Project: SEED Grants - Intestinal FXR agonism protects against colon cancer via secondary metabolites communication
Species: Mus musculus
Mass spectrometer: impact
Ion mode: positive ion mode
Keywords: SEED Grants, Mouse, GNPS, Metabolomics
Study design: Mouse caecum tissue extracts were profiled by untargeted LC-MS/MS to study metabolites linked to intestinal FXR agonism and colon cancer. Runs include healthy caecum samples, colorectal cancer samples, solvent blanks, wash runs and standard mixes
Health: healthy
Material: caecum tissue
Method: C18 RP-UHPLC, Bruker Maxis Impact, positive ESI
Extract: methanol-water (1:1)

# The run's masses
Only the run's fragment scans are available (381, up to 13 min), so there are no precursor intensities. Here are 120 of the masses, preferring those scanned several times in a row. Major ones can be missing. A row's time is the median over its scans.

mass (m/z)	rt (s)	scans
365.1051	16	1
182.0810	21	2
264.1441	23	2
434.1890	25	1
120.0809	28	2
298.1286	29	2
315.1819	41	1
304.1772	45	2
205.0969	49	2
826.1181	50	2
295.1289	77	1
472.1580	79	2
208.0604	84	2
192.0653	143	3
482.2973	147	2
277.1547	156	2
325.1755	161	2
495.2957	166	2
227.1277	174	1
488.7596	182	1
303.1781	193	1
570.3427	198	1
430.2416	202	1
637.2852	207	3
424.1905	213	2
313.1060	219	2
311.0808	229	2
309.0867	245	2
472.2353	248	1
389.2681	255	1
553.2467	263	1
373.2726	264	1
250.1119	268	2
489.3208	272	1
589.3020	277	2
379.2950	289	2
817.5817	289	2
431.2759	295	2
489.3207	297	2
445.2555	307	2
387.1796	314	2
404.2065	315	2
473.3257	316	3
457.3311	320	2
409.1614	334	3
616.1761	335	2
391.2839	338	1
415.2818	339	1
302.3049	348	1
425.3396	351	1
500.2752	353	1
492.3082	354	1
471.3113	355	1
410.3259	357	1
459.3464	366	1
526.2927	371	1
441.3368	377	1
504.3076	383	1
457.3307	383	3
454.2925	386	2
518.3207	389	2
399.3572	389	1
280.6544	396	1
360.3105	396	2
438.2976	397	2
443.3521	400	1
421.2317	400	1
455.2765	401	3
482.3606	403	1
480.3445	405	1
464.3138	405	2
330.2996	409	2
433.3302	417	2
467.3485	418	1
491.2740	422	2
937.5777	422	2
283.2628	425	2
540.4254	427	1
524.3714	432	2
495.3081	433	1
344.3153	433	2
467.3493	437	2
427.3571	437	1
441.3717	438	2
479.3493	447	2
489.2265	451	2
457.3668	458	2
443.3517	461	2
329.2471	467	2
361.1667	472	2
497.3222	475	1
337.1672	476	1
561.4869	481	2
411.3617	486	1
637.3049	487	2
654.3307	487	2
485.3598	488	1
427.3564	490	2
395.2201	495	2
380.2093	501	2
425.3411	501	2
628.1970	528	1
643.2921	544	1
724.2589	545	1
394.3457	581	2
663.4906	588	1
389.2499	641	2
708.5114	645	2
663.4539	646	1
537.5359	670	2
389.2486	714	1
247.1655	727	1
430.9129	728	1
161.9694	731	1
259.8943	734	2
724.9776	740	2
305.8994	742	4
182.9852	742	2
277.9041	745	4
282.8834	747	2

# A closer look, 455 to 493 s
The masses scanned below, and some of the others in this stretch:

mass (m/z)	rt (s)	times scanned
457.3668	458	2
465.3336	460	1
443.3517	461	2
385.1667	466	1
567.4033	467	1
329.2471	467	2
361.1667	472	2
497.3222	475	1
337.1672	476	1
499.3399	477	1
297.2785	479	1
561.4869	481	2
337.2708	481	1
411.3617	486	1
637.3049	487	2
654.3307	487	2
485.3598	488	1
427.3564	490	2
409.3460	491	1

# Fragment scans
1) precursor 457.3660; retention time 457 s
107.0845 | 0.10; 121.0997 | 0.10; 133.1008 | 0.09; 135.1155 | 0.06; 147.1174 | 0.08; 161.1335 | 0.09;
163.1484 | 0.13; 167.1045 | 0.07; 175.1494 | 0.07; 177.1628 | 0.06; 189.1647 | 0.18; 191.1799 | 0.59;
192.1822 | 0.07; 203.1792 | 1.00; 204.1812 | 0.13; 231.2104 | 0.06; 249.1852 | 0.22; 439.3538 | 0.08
[M+H]+ of C30H48O3; a weak lead is Oleanolic acid, CC1(C)CCC2(C(=O)O)CCC3(C)C(=CCC4C5(C)CCC(O)C(C)(C)C5CCC43C)C2C1 or something close to it. Likely class: Prenol lipids.
Possible structures for C30H48O3 [M+H]+ (probability): 0.21 Oleanolic acid, CC1(C)CCC2(C(=O)O)CCC3(C)C(=CCC4C5(C)CCC(O)C(C)(C)C5CCC43C)C2C1; 0.12 Ursolic acid, CC1CCC2(C(=O)O)CCC3(C)C(=CCC4C5(C)CCC(O)C(C)(C)C5CCC43C)C2C1C; 0.07 Katonic acid, CC1(C(=O)O)CCC2(C)CCC3(C)C(=CCC4C5(C)CCC(O)C(C)(C)C5CCC43C)C2C1; 0.05 Ursolic acid (Malol), CC1CC(C(=O)O)C2CCC3(C)C(=CCC4C5(C)CCC(O)C(C)(C)C5CCC43C)C2C1C; 0.05 Oleanolic Acid (Caryophyllin), CC1(C)CC(C(=O)O)C2CCC3(C)C(=CCC4C5(C)CCC(O)C(C)(C)C5CCC43C)C2C1; 0.50 other
Assigned peaks: 107.0845 C8H11+; 133.1008 C10H13+; 147.1174 C11H15+; 163.1484 C12H19+; 177.1628 C13H21+; 191.1799 C14H23+; 203.1792 C15H23+; 231.2104 C17H27+; 249.1852 C16H25O2+

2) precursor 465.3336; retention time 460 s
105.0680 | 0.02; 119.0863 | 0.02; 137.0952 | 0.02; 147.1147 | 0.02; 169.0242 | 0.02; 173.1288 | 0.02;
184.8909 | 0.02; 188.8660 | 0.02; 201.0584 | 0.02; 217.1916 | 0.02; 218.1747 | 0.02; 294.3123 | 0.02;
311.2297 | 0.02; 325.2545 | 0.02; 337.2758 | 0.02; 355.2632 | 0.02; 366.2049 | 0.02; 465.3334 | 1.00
Ion formula probably C29H46NaO3+. This scan alone may not settle the call.

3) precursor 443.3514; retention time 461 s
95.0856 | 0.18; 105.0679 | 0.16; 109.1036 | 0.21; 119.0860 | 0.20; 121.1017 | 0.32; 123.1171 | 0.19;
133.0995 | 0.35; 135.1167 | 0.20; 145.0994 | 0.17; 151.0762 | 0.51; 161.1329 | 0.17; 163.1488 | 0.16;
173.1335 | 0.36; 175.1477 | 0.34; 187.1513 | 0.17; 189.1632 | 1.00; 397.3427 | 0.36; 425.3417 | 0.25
Likely formula C29H46O3 ([M+H]+, ion C29H47O3+).
Assigned peaks: 95.0856 C7H11+; 119.0860 C9H11+; 121.1017 C9H13+; 123.1171 C9H15+; 135.1167 C10H15+; 151.0762 C9H11O2+; 161.1329 C12H17+; 163.1488 C12H19+; 175.1477 C13H19+; 189.1632 C14H21+; 425.3417 C29H45O2+ (H2O lost)

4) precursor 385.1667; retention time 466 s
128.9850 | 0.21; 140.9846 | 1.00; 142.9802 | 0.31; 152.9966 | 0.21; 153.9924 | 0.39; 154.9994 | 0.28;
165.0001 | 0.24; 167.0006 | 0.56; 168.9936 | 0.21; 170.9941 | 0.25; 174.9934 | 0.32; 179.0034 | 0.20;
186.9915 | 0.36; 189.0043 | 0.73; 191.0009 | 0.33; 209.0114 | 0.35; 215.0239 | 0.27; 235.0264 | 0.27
Likely metal adduct ion.

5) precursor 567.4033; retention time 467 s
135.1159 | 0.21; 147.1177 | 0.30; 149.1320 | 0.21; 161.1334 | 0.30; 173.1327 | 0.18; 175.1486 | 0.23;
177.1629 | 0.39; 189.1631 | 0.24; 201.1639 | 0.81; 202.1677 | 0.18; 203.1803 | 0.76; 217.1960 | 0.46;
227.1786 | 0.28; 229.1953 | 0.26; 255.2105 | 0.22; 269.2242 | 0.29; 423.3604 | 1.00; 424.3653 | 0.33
Ion formula probably C36H55O5+.
Possible structures for C36H56O6 [M+H-H2O]+ (probability): 0.14 CC1=C(O)C(=O)CC(OC2CC(C)(C)CC3C4=CCC5C6(C)CCC(O)C(C)(CO)C6CCC5(C)C4(C)CCC23C)O1; 0.86 other
Assigned peaks: 135.1159 C10H15+; 147.1177 C11H15+; 149.1320 C11H17+; 173.1327 C13H17+; 175.1486 C13H19+; 177.1629 C13H21+; 189.1631 C14H21+; 201.1639 C15H21+; 203.1803 C15H23+; 227.1786 C17H23+; 229.1953 C17H25+; 255.2105 C19H27+

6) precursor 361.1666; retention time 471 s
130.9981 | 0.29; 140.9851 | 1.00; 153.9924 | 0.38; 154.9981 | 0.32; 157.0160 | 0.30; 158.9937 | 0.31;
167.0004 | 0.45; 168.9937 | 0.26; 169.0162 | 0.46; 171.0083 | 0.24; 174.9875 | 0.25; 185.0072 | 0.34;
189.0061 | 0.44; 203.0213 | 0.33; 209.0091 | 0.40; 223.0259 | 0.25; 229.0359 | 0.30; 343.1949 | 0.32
Likely metal adduct ion.

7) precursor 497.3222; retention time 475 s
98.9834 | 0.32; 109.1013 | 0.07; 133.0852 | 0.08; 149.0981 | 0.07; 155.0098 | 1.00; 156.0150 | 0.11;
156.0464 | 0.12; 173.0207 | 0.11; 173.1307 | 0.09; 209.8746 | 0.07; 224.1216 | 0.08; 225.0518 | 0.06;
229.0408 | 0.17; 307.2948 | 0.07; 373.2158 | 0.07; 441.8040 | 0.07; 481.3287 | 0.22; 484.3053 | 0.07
Likely formula C24H49O8P ([M+H]+, ion C24H50O8P+). Likely class: Glycerophospholipids. This scan alone may not settle the call.
Assigned peaks: 98.9834 H4O4P+; 109.1013 C8H13+; 133.0852 C6H13O3+; 155.0098 C3H8O5P+; 173.0207 C3H10O6P+; 225.0518 C7H14O6P+

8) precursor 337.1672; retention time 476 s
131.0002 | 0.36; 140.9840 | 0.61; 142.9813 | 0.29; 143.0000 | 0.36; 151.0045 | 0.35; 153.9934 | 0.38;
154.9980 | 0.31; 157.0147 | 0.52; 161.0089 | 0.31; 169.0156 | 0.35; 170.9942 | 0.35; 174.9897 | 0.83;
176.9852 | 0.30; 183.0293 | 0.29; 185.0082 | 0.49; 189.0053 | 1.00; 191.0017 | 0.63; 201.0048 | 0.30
Likely metal adduct ion. This scan alone may not settle the call.

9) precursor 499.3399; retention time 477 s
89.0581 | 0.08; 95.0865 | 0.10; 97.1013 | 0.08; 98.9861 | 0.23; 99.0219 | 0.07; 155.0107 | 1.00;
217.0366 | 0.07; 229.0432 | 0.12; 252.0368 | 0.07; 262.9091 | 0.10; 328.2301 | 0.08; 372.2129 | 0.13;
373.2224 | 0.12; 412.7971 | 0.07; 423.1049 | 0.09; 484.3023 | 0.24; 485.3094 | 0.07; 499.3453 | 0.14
Likely the lipid LPG O-18:0 (C24H51O8P, [M+H]+). This scan alone may not settle the call.
Assigned peaks: 97.1013 C7H13+; 155.0107 C3H8O5P+

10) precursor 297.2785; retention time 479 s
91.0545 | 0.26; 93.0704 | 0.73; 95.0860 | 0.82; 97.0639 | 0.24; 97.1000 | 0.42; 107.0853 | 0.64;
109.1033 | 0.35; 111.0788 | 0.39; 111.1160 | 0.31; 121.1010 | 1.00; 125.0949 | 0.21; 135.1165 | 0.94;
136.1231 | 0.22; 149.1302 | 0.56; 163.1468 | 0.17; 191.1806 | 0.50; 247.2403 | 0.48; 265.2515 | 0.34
A weak lead: FA 18:1 methyl ester, C19H36O2, [M+H]+. This scan alone may not settle the call.
Assigned peaks: 91.0545 C7H7+; 93.0704 C7H9+; 95.0860 C7H11+; 97.0639 C6H9O+; 107.0853 C8H11+; 111.1160 C8H15+; 121.1010 C9H13+; 135.1165 C10H15+; 265.2515 C18H33O+ (CH4O lost)

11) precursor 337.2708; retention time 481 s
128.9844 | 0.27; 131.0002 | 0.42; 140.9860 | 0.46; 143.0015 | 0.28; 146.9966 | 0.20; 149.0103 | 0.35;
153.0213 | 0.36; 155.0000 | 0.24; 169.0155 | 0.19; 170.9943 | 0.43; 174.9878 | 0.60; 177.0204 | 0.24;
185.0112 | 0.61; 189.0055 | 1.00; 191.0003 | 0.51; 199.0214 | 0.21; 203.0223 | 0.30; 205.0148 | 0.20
Ion formula C19H38NaO3+; adduct and structure open. Another ion of the same compound would help confirm this. Some main peaks are unassigned, so the spectrum may be mixed.

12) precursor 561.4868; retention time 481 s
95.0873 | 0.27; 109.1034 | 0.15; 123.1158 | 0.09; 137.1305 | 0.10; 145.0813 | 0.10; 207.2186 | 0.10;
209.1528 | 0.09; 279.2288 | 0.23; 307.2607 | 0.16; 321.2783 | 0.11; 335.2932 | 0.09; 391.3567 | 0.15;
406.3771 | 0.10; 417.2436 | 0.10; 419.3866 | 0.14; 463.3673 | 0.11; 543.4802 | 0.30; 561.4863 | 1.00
Ion formula probably C36H65O4+.

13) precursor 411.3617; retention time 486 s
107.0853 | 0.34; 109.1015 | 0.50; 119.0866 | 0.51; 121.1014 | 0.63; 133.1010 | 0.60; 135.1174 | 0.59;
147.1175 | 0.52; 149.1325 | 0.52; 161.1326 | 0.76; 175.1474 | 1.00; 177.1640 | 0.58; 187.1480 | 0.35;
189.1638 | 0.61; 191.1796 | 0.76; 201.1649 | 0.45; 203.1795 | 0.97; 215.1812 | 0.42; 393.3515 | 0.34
Likely formula C29H46O ([M+H]+, ion C29H47O+).
Possible structures for C29H46O [M+H]+ (probability): 0.29 CC1(C)CCC2CCC3(C)C(=CCC4C5(C)CCC(=O)C(C)(C)C5CCC43C)C2C1; 0.03 CC1CCC2(C)CCC3(C)C(=CCC4C5(C)CCC(=O)C(C)C5CCC43C)C2C1C; 0.68 other
Assigned peaks: 107.0853 C8H11+; 109.1015 C8H13+; 121.1014 C9H13+; 133.1010 C10H13+; 135.1174 C10H15+; 147.1175 C11H15+; 149.1325 C11H17+; 161.1326 C12H17+; 175.1474 C13H19+; 177.1640 C13H21+; 187.1480 C14H19+; 189.1638 C14H21+; 191.1796 C14H23+; 203.1795 C15H23+; 393.3515 C29H45+ (H2O lost)

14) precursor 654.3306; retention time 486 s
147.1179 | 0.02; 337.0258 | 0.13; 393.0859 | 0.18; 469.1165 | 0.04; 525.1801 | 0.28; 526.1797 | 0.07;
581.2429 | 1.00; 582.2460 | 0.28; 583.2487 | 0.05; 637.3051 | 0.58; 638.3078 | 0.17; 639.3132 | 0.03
Ion formula probably C33H54NO8P2+. This spectrum alone may not be enough to confirm it.
Possible structures for C33H50O8P2 [M+NH4]+ (probability): 0.30 CC(C)(C)c1ccc(OP2(=O)OCC3(CO2)COP(=O)(Oc2ccc(C(C)(C)C)cc2C(C)(C)C)OC3)c(C(C)(C)C)c1; 0.70 other
Assigned peaks: 337.0258 C18H10O5P+; 393.0859 C15H23O8P2+; 469.1165 C21H27O8P2+; 525.1801 C25H35O8P2+; 581.2429 C29H43O8P2+ (C4H11N lost); 637.3051 C33H51O8P2+ (NH3 lost)

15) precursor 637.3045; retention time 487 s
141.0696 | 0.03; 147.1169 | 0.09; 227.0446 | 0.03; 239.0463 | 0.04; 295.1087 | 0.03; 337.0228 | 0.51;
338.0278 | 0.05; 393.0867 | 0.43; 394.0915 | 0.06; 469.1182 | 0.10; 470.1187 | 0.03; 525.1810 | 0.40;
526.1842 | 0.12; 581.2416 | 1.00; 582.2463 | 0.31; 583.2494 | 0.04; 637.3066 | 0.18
Ion formula probably C33H51O8P2+.
Possible structures for C33H50O8P2 [M+H]+ (probability): 0.47 CC(C)(C)c1ccc(OP2(=O)OCC3(CO2)COP(=O)(Oc2ccc(C(C)(C)C)cc2C(C)(C)C)OC3)c(C(C)(C)C)c1; 0.53 other
Assigned peaks: 147.1169 C11H15+; 239.0463 C11H12O4P+; 337.0228 C11H15O8P2+; 393.0867 C15H23O8P2+; 469.1182 C21H27O8P2+; 525.1810 C25H35O8P2+; 581.2416 C29H43O8P2+ (C4H8 lost); 637.3066 C33H51O8P2+ precursor

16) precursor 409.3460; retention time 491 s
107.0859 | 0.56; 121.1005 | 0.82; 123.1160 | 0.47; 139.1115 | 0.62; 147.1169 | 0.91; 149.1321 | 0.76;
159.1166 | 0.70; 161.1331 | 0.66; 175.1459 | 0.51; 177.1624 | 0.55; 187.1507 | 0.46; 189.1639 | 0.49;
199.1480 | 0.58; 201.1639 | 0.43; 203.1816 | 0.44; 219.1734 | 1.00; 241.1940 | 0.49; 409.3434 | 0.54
Fragments with one fitting formula: 159.1166 C12H15+, 149.1321 C11H17+, 147.1169 C11H15+, 139.1115 C9H15O+, 107.0859 C8H11+.

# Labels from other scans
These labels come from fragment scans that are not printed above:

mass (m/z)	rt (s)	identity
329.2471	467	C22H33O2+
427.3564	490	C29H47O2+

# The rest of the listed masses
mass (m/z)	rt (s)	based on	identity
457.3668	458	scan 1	tentatively Oleanolic acid or an isomer, C30H48O3 [M+H]+
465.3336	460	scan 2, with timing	probably [M+Na]+ of the molecule that gives 443.3517 (C29H46O3)
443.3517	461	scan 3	probably C29H46O3 [M+H]+
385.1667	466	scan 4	probably a metal adduct ion
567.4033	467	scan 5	tentatively C36H55O5+
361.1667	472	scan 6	probably a metal adduct ion
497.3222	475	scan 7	probably C24H49O8P [M+H]+
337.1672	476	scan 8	probably a metal adduct ion
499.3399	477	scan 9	likely LPG O-18:0, C24H51O8P [M+H]+
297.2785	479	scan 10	tentatively FA 18:1 methyl ester, C19H36O2 [M+H]+
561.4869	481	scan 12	tentatively C36H65O4+
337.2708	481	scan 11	probably C19H38NaO3+ (the spectrum may be mixed)
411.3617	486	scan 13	probably C29H46O [M+H]+
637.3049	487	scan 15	tentatively C33H51O8P2+
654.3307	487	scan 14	tentatively C33H54NO8P2+
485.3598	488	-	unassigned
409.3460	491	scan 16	unassigned

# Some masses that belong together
- At 461 s, 2 masses probably come from one molecule, C29H46O3: 443.3517 [M+H]+ and 465.3336 [M+Na]+.